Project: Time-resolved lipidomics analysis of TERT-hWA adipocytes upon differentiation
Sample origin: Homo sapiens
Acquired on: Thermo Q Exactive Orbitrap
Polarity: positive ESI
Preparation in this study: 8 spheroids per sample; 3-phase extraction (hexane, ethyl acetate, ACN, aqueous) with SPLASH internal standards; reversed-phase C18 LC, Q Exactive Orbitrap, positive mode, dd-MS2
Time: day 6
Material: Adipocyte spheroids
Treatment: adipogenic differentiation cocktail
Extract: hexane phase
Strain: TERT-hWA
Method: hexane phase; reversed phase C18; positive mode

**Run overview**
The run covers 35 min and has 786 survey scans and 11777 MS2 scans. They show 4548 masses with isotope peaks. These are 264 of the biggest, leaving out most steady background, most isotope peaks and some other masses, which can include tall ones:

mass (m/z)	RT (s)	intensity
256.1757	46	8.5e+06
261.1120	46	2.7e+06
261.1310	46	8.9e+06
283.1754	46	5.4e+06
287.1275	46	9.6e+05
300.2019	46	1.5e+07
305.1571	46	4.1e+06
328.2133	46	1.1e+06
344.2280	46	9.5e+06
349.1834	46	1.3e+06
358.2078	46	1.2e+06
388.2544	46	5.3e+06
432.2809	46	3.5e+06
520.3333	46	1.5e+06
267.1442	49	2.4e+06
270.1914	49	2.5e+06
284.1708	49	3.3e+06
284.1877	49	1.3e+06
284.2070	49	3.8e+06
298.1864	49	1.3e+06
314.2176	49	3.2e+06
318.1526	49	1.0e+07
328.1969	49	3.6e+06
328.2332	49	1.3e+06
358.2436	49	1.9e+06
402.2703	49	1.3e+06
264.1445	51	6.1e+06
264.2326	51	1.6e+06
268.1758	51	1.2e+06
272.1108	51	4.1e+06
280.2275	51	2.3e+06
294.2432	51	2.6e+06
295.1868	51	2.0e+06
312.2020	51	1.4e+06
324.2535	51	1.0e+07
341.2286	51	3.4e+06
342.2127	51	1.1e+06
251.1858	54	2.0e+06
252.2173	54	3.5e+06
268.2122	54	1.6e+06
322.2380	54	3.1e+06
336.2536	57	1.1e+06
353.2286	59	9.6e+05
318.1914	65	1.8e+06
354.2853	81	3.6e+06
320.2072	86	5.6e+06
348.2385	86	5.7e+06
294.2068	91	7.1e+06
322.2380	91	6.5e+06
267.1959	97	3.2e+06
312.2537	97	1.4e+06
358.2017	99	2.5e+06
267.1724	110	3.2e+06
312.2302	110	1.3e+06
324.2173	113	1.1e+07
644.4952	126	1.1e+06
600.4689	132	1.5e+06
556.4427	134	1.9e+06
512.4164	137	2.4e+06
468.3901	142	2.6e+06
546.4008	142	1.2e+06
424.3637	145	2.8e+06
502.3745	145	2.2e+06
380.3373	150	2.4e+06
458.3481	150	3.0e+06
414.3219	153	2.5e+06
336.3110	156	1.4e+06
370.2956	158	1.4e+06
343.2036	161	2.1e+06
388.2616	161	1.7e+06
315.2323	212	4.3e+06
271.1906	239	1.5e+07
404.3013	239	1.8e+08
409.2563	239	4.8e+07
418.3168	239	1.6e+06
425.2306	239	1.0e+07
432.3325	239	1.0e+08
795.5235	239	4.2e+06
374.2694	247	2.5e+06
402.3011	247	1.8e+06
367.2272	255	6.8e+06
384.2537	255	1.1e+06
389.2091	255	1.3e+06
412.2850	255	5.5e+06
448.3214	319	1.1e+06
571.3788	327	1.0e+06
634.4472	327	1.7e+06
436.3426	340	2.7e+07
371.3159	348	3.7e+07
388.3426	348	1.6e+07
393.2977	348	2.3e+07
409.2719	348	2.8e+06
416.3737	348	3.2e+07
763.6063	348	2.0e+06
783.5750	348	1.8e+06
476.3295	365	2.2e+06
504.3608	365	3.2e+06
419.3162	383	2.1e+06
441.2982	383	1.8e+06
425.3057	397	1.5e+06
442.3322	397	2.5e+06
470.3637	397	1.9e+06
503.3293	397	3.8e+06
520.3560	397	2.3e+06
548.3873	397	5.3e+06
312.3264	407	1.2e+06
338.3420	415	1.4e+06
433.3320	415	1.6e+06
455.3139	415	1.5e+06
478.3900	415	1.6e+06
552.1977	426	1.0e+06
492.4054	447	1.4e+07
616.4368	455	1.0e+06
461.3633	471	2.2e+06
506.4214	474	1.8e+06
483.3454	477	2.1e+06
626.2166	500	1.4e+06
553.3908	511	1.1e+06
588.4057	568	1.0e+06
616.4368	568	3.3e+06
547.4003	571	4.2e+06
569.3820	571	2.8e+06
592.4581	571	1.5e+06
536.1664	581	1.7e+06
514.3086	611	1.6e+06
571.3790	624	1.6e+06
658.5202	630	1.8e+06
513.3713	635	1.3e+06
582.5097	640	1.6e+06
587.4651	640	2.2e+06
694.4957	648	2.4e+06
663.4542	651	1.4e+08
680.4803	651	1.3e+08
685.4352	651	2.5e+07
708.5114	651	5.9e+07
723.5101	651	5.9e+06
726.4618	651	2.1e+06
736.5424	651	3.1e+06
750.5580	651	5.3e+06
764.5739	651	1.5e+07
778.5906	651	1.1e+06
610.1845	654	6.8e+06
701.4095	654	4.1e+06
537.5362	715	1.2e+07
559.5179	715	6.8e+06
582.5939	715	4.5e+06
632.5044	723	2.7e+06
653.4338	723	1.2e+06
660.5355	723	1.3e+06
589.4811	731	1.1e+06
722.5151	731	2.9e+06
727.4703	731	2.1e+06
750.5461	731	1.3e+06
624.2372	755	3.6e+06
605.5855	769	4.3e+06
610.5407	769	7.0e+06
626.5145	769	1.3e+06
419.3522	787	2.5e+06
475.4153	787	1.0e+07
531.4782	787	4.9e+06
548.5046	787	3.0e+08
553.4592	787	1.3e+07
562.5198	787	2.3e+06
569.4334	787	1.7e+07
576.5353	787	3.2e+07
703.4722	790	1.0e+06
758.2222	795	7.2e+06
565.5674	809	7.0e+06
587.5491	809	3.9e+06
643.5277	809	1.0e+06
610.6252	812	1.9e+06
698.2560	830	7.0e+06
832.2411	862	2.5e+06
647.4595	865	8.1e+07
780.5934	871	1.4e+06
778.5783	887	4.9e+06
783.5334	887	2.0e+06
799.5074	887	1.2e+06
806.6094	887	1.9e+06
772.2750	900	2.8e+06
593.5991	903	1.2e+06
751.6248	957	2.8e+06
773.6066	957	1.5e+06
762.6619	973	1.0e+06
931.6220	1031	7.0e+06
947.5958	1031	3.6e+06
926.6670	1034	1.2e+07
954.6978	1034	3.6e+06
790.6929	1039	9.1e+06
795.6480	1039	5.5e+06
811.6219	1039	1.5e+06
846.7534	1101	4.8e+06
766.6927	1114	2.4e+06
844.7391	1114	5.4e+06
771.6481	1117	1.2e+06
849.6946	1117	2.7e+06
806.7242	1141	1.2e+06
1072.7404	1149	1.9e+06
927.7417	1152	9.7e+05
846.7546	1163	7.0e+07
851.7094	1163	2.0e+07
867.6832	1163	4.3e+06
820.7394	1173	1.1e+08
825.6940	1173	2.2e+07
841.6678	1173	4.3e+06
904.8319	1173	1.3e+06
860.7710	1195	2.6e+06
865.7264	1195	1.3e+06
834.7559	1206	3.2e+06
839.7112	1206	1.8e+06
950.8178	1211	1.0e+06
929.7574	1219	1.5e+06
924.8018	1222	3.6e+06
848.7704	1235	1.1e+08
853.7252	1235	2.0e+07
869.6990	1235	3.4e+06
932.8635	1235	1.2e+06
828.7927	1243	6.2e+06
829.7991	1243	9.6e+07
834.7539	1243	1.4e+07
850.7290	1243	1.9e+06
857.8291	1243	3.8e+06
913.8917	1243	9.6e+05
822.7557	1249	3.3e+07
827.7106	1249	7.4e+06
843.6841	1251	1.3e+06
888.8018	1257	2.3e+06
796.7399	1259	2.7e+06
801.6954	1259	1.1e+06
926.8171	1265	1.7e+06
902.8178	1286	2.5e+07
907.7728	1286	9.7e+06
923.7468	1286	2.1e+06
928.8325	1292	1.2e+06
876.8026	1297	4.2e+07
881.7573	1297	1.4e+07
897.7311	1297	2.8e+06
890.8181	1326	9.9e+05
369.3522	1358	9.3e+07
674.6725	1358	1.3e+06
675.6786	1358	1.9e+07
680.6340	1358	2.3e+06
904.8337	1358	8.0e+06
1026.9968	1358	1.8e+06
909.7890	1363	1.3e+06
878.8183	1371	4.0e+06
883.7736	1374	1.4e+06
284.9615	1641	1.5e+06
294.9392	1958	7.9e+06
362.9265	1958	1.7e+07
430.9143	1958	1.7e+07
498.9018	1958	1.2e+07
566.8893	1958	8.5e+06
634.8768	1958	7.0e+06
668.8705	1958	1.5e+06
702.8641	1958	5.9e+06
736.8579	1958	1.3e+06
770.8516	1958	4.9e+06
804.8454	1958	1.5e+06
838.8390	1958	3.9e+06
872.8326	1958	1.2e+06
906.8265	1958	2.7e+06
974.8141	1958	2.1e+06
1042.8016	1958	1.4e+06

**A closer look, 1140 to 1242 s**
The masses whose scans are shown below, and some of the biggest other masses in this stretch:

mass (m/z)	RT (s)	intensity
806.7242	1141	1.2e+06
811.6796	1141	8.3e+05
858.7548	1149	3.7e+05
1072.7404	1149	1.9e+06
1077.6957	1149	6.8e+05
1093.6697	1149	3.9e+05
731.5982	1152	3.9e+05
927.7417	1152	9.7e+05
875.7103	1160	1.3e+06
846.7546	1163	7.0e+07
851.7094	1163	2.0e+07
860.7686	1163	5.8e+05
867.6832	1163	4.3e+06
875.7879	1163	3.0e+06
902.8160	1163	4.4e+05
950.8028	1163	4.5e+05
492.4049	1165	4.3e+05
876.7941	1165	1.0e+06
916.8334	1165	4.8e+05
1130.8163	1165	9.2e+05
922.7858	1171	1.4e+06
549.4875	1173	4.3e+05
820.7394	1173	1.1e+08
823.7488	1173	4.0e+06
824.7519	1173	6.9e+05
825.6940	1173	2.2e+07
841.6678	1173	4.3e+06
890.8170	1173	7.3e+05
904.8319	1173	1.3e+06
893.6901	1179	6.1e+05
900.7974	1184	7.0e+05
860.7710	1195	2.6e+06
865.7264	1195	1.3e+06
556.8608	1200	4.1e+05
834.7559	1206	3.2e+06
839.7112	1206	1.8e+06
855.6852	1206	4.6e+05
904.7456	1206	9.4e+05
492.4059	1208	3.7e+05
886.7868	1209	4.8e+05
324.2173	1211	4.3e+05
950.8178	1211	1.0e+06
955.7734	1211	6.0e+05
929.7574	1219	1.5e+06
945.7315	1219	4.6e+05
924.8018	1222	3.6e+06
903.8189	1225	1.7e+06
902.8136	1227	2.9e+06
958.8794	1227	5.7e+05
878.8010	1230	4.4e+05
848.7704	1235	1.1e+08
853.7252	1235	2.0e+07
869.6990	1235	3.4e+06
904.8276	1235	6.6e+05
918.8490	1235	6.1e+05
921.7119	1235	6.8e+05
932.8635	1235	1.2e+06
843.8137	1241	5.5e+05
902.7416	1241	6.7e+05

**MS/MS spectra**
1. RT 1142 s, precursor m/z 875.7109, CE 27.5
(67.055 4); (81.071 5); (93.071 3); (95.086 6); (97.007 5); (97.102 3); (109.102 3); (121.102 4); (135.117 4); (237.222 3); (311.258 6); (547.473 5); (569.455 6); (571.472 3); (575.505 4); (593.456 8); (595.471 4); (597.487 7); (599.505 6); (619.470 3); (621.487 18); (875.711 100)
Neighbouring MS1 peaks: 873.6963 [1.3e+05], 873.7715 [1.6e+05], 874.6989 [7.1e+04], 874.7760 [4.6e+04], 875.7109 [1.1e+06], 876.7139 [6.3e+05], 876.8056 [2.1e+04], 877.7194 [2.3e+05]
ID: Likely formula C55H96O6 ([M+Na]+, ion C55H96NaO6+). Likely class: Glycerolipids. This scan alone may not settle the call.
Peak assignments:
67.055 C5H7+
81.071 C6H9+
93.071 C7H9+
95.086 C7H11+
97.102 C7H13+
109.102 C8H13+
121.102 C9H13+
135.117 C10H15+
237.222 C16H29O+
311.258 C19H35O3+
569.455 C35H62NaO4+
571.472 C35H64NaO4+
575.505 C37H67O4+
593.456 C37H62NaO4+
595.471 C37H64NaO4+
597.487 C37H66NaO4+
621.487 C39H66NaO4+
875.711 C55H96NaO6+ (precursor)

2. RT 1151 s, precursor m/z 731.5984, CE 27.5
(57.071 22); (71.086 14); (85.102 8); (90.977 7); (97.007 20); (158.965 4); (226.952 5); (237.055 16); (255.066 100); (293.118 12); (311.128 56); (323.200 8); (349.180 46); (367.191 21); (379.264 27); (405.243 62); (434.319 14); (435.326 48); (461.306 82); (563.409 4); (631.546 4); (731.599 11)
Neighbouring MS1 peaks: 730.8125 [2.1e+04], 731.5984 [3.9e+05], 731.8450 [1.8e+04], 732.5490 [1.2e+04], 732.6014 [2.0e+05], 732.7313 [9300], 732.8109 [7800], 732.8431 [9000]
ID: Formula candidates: C49H79O4+, score 0.73. The first would be C49H78O4 as [M+H]+. Assuming C49H79O4+: peaks explained: 461.306 C31H41O3+, 435.326 C30H43O2+, 405.243 C27H33O3+, 379.264 C26H35O2+, 367.191 C23H27O4+, 349.180 C23H25O3+, 311.128 C19H19O4+, 293.118 C19H17O3+, 255.066 C15H11O4+, 237.055 C15H9O3+, 85.102 C6H13+, 71.086 C5H11+, 57.071 C4H9+.

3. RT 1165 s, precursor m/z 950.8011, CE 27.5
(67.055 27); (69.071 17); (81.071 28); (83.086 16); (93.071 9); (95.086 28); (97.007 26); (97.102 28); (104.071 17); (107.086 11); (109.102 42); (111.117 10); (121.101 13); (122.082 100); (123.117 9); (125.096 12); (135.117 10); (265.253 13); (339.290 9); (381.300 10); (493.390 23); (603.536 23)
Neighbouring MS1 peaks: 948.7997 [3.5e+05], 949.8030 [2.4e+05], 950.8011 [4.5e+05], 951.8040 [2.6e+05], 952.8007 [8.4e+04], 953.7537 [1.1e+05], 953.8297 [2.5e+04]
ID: Low-mass fragments fit 135.117 C10H15+, 125.096 C8H13O+, 123.117 C9H15+, 122.082 C4H12NO3+, 121.101 C9H13+, 111.117 C8H15+, 109.102 C8H13+, 107.086 C8H11+, 104.071 C4H10NO2+, 97.102 C7H13+, 95.086 C7H11+, 93.071 C7H9+, 83.086 C6H11+, 81.071 C6H9+.

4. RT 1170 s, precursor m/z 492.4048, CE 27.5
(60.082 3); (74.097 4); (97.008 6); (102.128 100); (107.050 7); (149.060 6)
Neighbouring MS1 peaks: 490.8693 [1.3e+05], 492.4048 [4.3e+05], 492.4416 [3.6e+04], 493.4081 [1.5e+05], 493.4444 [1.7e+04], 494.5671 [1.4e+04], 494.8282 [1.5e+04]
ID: Best ion formula, uncertain: C30H54NO4+.
Peak assignments:
107.050 C7H7O+
149.060 C9H9O2+

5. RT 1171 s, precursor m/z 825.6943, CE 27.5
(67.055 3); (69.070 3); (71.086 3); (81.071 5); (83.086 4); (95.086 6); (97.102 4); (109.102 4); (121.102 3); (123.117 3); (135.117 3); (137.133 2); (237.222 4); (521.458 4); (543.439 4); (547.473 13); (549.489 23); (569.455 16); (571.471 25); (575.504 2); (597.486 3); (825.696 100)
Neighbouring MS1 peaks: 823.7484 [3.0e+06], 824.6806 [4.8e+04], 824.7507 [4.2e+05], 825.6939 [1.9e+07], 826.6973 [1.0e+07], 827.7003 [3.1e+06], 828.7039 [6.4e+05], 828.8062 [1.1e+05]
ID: Best ion formula, uncertain: C51H94NaO6+.
Peak assignments:
67.055 C5H7+
69.070 C5H9+
71.086 C5H11+
81.071 C6H9+
83.086 C6H11+
95.086 C7H11+
97.102 C7H13+
109.102 C8H13+
121.102 C9H13+
123.117 C9H15+
135.117 C10H15+
137.133 C10H17+
237.222 C16H29O+
543.439 C33H60NaO4+
569.455 C35H62NaO4+
571.471 C35H64NaO4+
597.486 C37H66NaO4+
825.696 C51H94NaO6+ (precursor)

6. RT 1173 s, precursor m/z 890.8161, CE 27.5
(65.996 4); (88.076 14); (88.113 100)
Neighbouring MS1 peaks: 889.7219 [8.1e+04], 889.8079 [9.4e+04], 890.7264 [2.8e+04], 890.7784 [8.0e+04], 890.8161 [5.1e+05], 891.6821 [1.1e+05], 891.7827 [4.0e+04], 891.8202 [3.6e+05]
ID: Best ion formula, uncertain: C56H108NO6+. Likely class: Glycerolipids.

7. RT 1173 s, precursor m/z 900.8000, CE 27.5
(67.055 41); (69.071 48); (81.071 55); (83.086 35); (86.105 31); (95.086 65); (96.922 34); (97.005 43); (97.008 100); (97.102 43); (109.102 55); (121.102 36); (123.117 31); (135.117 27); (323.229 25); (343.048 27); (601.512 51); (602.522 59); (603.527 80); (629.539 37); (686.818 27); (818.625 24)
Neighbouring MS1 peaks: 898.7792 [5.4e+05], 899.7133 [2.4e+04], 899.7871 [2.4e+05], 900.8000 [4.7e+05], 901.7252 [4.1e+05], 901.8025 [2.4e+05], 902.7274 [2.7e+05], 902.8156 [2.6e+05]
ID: Best ion formula, uncertain: C55H107NNaO6+. This ion alone may not settle the call.
Peak assignments:
67.055 C5H7+
69.071 C5H9+
81.071 C6H9+
83.086 C6H11+
95.086 C7H11+
97.102 C7H13+
109.102 C8H13+
121.102 C9H13+
123.117 C9H15+
135.117 C10H15+

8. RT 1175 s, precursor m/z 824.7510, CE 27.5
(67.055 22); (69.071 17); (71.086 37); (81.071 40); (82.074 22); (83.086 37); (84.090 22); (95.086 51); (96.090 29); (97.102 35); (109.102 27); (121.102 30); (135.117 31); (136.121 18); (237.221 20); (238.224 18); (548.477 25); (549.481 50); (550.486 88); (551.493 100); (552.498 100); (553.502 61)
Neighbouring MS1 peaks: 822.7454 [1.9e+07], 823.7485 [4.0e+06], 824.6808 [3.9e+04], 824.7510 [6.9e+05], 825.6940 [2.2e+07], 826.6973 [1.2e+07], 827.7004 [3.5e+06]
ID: Low-mass fragments fit 135.117 C10H15+, 121.102 C9H13+, 109.102 C8H13+, 97.102 C7H13+, 95.086 C7H11+, 83.086 C6H11+, 81.071 C6H9+.

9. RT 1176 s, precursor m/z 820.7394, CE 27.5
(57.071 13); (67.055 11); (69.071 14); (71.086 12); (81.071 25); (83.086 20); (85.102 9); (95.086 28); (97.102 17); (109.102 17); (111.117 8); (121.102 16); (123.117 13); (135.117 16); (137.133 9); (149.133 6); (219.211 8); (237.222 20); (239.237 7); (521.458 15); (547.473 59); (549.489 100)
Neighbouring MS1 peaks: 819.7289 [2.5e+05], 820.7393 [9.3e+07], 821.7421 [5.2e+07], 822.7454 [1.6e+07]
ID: Elutes with scan 5, and together they fit one molecule, C51H94O6, as [M+Na]+ there and [M+NH4]+ here. triacylglycerol; TG 48:2; C51H94O6; [M+NH4]+.
Peak assignments:
57.071 C4H9+
67.055 C5H7+
69.071 C5H9+
71.086 C5H11+
81.071 C6H9+
83.086 C6H11+
85.102 C6H13+
95.086 C7H11+
97.102 C7H13+
109.102 C8H13+
111.117 C8H15+
121.102 C9H13+
123.117 C9H15+
135.117 C10H15+
137.133 C10H17+
149.133 C11H17+
219.211 C16H27+
237.222 C16H29O+
239.237 C16H31O+
521.458 C33H61O4+
547.473 C35H63O4+
549.489 C35H65O4+

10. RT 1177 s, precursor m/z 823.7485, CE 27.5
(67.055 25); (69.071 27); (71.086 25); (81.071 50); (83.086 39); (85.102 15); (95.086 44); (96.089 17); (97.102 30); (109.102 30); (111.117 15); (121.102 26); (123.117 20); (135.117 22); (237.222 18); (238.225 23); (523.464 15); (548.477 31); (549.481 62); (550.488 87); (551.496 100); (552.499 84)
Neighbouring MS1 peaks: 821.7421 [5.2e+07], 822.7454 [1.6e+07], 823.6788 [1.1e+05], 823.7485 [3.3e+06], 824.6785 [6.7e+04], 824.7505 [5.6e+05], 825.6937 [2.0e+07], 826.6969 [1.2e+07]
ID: Low-mass fragments fit 135.117 C10H15+, 123.117 C9H15+, 121.102 C9H13+, 111.117 C8H15+, 109.102 C8H13+, 97.102 C7H13+, 95.086 C7H11+, 85.102 C6H13+, 83.086 C6H11+, 81.071 C6H9+.

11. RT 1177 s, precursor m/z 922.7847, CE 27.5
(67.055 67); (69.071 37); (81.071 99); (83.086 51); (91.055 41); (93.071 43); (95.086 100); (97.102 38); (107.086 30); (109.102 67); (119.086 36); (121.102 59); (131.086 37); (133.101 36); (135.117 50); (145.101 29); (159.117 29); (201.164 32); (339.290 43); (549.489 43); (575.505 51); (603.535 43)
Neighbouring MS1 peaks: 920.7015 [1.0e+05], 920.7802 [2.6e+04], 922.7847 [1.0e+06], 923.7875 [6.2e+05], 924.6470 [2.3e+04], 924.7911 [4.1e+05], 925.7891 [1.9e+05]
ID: Lipid: TG 56:7 (C59H100O6, [M+NH4]+).
Peak assignments:
67.055 C5H7+
69.071 C5H9+
81.071 C6H9+
83.086 C6H11+
91.055 C7H7+
93.071 C7H9+
95.086 C7H11+
97.102 C7H13+
107.086 C8H11+
109.102 C8H13+
119.086 C9H11+
121.102 C9H13+
131.086 C10H11+
133.101 C10H13+
135.117 C10H15+
145.101 C11H13+
159.117 C12H15+
201.164 C15H21+
339.290 C21H39O3+
549.489 C35H65O4+
575.505 C37H67O4+
603.535 C39H71O4+

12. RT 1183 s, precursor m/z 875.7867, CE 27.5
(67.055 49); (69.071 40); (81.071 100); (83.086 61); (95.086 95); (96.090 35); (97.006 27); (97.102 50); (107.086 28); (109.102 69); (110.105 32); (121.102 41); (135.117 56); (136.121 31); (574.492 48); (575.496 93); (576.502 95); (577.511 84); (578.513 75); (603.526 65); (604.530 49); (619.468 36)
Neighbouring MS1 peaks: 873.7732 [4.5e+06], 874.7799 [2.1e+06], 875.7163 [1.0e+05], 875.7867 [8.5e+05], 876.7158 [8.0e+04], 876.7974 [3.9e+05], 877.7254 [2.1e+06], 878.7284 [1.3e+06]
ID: Low-mass fragments fit 135.117 C10H15+, 121.102 C9H13+, 109.102 C8H13+, 107.086 C8H11+, 97.102 C7H13+, 95.086 C7H11+, 83.086 C6H11+, 81.071 C6H9+, 69.071 C5H9+.

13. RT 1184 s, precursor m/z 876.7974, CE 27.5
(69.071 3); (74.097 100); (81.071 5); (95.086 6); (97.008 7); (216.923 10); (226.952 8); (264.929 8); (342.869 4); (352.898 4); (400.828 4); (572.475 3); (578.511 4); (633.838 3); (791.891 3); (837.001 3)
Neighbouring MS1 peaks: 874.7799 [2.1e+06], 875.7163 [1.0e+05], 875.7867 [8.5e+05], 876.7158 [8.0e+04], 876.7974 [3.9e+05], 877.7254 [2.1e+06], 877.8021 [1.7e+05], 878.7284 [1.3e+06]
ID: Low-mass fragments fit 95.086 C7H11+, 81.071 C6H9+, 74.097 C4H12N+.

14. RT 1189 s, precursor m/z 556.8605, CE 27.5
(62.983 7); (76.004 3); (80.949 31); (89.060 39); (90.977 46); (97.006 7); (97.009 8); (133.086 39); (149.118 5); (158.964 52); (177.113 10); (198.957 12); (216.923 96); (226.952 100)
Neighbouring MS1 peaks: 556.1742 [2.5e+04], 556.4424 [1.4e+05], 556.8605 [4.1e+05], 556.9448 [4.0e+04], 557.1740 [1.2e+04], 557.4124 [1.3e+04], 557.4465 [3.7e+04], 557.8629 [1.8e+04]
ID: Likely inorganic or metal-containing ion.

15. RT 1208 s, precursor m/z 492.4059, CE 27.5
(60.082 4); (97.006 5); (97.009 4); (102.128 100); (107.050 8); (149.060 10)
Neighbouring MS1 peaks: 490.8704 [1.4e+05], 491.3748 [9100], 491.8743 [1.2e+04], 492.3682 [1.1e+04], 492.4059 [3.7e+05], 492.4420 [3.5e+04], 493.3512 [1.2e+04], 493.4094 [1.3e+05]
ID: Best ion formula, uncertain: C30H54NO4+.
Peak assignments:
107.050 C7H7O+
149.060 C9H9O2+

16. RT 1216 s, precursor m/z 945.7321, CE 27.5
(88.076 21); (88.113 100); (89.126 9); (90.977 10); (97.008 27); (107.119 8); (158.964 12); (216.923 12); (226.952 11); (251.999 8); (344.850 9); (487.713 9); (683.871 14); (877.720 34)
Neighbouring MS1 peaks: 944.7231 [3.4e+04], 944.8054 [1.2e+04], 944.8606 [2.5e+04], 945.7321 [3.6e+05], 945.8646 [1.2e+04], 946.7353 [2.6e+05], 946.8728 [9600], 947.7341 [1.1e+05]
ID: Ion formula C59H102KO6+; adduct and structure open. This ion alone may not settle the call. Some main peaks are unassigned, so the spectrum may be mixed.

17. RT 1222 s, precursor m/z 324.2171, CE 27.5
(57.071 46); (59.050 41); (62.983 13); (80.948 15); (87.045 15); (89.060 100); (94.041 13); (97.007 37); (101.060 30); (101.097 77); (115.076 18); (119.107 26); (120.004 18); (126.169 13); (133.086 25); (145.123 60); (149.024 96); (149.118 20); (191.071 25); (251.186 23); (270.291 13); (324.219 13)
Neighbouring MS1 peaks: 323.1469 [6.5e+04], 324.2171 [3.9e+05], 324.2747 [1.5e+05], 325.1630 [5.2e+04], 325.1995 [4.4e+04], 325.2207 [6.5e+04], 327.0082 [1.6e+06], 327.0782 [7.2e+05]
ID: Tentatively Dipentyl phthalate, CCCCCOC(=O)c1ccccc1C(=O)OCCCCC or a related isomer (C18H26O4, [M+NH4]+).
Peak assignments:
57.071 C4H9+
59.050 C3H7O+
87.045 C4H7O2+
94.041 C6H6O+•
101.060 C5H9O2+
101.097 C6H13O+
115.076 C6H11O2+
119.107 C6H15O2+
145.123 C8H17O2+
149.024 C8H5O3+
149.118 C7H17O3+
324.219 C18H30NO4+ (precursor)

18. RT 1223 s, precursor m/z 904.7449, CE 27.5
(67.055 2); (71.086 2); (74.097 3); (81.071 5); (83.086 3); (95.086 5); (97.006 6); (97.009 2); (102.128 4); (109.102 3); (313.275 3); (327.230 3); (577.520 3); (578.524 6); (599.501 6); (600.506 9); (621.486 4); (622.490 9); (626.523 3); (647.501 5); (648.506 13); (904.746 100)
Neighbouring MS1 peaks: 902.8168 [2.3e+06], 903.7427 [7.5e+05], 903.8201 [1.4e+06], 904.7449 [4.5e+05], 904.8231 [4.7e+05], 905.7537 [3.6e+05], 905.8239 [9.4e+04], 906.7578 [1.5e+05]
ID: Ion formula C57H100NaO6+; adduct and structure open. The selected precursor is its M+1 isotope peak. The spectrum may be mixed.

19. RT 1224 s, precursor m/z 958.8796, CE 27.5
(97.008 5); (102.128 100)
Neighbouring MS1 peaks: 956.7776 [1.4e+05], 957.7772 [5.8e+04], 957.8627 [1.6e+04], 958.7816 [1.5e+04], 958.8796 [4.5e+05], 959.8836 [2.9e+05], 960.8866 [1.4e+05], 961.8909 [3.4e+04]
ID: Best ion formula, uncertain: C61H116NO6+. This scan alone may not settle the call.

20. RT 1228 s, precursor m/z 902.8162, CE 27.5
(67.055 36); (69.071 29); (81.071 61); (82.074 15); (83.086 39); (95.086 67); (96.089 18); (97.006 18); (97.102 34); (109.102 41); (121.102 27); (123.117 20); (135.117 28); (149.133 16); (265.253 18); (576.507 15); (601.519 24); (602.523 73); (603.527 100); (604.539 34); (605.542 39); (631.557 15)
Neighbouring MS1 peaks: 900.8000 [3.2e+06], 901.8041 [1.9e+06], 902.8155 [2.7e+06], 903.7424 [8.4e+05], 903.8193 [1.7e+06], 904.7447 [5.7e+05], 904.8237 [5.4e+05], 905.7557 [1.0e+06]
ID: Ion formula C57H108NO6+; adduct and structure open. Likely class: Glycerolipids.
Peak assignments:
67.055 C5H7+
69.071 C5H9+
81.071 C6H9+
83.086 C6H11+
95.086 C7H11+
97.102 C7H13+
109.102 C8H13+
121.102 C9H13+
123.117 C9H15+
135.117 C10H15+
149.133 C11H17+
265.253 C18H33O+
601.519 C39H69O4+
631.557 C40H73NO4+•

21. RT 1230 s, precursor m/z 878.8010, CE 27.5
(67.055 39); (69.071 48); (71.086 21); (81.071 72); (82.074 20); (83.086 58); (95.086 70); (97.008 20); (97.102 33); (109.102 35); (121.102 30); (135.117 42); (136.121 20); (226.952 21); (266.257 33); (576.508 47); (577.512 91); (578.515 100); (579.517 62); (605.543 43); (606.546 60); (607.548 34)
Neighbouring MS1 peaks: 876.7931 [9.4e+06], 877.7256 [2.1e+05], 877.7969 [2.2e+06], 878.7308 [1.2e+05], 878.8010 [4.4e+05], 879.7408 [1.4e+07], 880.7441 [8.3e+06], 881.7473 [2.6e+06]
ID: Low-mass fragments fit 135.117 C10H15+, 121.102 C9H13+, 109.102 C8H13+, 97.102 C7H13+, 95.086 C7H11+, 83.086 C6H11+, 81.071 C6H9+.

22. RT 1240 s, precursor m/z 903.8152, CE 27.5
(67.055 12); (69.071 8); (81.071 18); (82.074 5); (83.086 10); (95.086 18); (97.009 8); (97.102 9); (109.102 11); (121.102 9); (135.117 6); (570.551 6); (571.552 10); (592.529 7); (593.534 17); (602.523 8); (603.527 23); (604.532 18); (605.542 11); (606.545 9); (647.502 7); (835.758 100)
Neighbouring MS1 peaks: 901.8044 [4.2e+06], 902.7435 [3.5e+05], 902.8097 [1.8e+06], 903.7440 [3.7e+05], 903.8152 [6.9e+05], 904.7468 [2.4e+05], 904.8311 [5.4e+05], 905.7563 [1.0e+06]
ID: Low-mass fragments fit 135.117 C10H15+, 121.102 C9H13+, 109.102 C8H13+, 97.102 C7H13+, 95.086 C7H11+, 83.086 C6H11+, 81.071 C6H9+.

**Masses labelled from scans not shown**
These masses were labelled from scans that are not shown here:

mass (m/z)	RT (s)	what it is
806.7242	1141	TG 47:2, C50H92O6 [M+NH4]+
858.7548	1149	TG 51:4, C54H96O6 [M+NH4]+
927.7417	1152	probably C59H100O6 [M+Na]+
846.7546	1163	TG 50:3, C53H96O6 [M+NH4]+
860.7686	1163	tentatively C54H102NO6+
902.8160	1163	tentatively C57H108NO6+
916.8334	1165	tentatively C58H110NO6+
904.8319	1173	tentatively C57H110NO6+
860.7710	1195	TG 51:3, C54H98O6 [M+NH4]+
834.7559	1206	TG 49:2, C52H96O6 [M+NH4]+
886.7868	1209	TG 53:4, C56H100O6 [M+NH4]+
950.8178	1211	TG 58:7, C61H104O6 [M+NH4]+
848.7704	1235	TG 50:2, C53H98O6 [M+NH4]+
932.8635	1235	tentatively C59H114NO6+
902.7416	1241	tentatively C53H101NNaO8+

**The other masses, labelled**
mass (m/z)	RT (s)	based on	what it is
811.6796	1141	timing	probably [M+Na]+ of the molecule that gives 806.7242 (TG 47:2)
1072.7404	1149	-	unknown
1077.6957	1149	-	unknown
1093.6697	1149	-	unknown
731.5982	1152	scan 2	unknown
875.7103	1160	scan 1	probably C55H96O6 [M+Na]+
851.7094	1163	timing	probably [M+Na]+ of the molecule that gives 846.7546 (TG 50:3)
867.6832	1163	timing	probably [M+K]+ of the molecule that gives 846.7546 (TG 50:3)
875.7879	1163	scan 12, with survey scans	probably an isotope peak of 874.7831
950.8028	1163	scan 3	unknown
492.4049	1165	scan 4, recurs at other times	tentatively C30H54NO4+ (perhaps background, or a peak's tail)
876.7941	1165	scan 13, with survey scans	probably an isotope peak of 874.7831
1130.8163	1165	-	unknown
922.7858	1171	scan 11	TG 56:7, C59H100O6 [M+NH4]+
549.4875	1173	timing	probably an in-source fragment of the molecule that gives 820.7394 (TG 48:2)
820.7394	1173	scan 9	TG 48:2, C51H94O6 [M+NH4]+
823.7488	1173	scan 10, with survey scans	probably an isotope peak of 820.7394
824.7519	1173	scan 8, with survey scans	probably an isotope peak of 820.7394
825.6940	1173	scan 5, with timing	probably [M+Na]+ of the molecule that gives 820.7394 (TG 48:2)
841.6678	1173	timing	probably [M+K]+ of the molecule that gives 820.7394 (TG 48:2)
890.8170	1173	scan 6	tentatively C56H108NO6+
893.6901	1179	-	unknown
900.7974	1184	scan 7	tentatively C55H107NNaO6+
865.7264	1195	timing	probably [M+Na]+ of the molecule that gives 860.7710 (TG 51:3)
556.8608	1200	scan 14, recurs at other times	probably an inorganic or metal-containing ion (perhaps background, or a peak's tail)
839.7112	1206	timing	probably [M+Na]+ of the molecule that gives 834.7559 (TG 49:2)
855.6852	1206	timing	probably [M+K]+ of the molecule that gives 834.7559 (TG 49:2)
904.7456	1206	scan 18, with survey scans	probably an isotope peak of 903.7419
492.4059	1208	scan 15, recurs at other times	tentatively C30H54NO4+ (perhaps background, or a peak's tail)
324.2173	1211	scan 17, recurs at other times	tentatively Dipentyl phthalate or an isomer, C18H26O4 [M+NH4]+, usually a lab contaminant (perhaps background, or a peak's tail)
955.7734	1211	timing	probably [M+Na]+ of the molecule that gives 950.8178 (TG 58:7)
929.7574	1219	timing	probably [M+Na]+ of the molecule that gives 945.7315 (C59H102O6)
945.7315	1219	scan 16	probably C59H102KO6+ (the spectrum may be mixed), which with 929.7574 and 924.8018 fits [M+K]+ of C59H102O6
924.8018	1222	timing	probably [M+NH4]+ of the molecule that gives 945.7315 (C59H102O6)
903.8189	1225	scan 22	unknown
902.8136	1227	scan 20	C57H108NO6+
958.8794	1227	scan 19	tentatively C61H116NO6+
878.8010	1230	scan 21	unknown
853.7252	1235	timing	probably [M+Na]+ of the molecule that gives 848.7704 (TG 50:2)
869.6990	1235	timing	probably [M+K]+ of the molecule that gives 848.7704 (TG 50:2)
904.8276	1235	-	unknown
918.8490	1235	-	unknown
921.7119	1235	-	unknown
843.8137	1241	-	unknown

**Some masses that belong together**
- At 1141 s, 2 masses probably come from one molecule, TG 47:2 (C50H92O6): 806.7242 [M+NH4]+ and 811.6796 [M+Na]+.
- At 1163 s, 3 masses probably come from one molecule, TG 50:3 (C53H96O6): 846.7546 [M+NH4]+, 851.7094 [M+Na]+ and 867.6832 [M+K]+.
- At 1173 s, 4 masses probably come from one molecule, TG 48:2 (C51H94O6): 820.7394 [M+NH4]+, 825.6940 [M+Na]+, 841.6678 [M+K]+ and 549.4875 fragment.
- At 1195 s, 2 masses probably come from one molecule, TG 51:3 (C54H98O6): 860.7710 [M+NH4]+ and 865.7264 [M+Na]+.
- At 1206 s, 3 masses probably come from one molecule, TG 49:2 (C52H96O6): 834.7559 [M+NH4]+, 839.7112 [M+Na]+ and 855.6852 [M+K]+.
- At 1211 s, 2 masses probably come from one molecule, TG 58:7 (C61H104O6): 950.8178 [M+NH4]+ and 955.7734 [M+Na]+.
- At 1219 s, 3 masses probably come from one molecule, C59H102O6: 945.7315 [M+K]+, 929.7574 [M+Na]+ and 924.8018 [M+NH4]+.
- At 1235 s, 3 masses probably come from one molecule, TG 50:2 (C53H98O6): 848.7704 [M+NH4]+, 853.7252 [M+Na]+ and 869.6990 [M+K]+.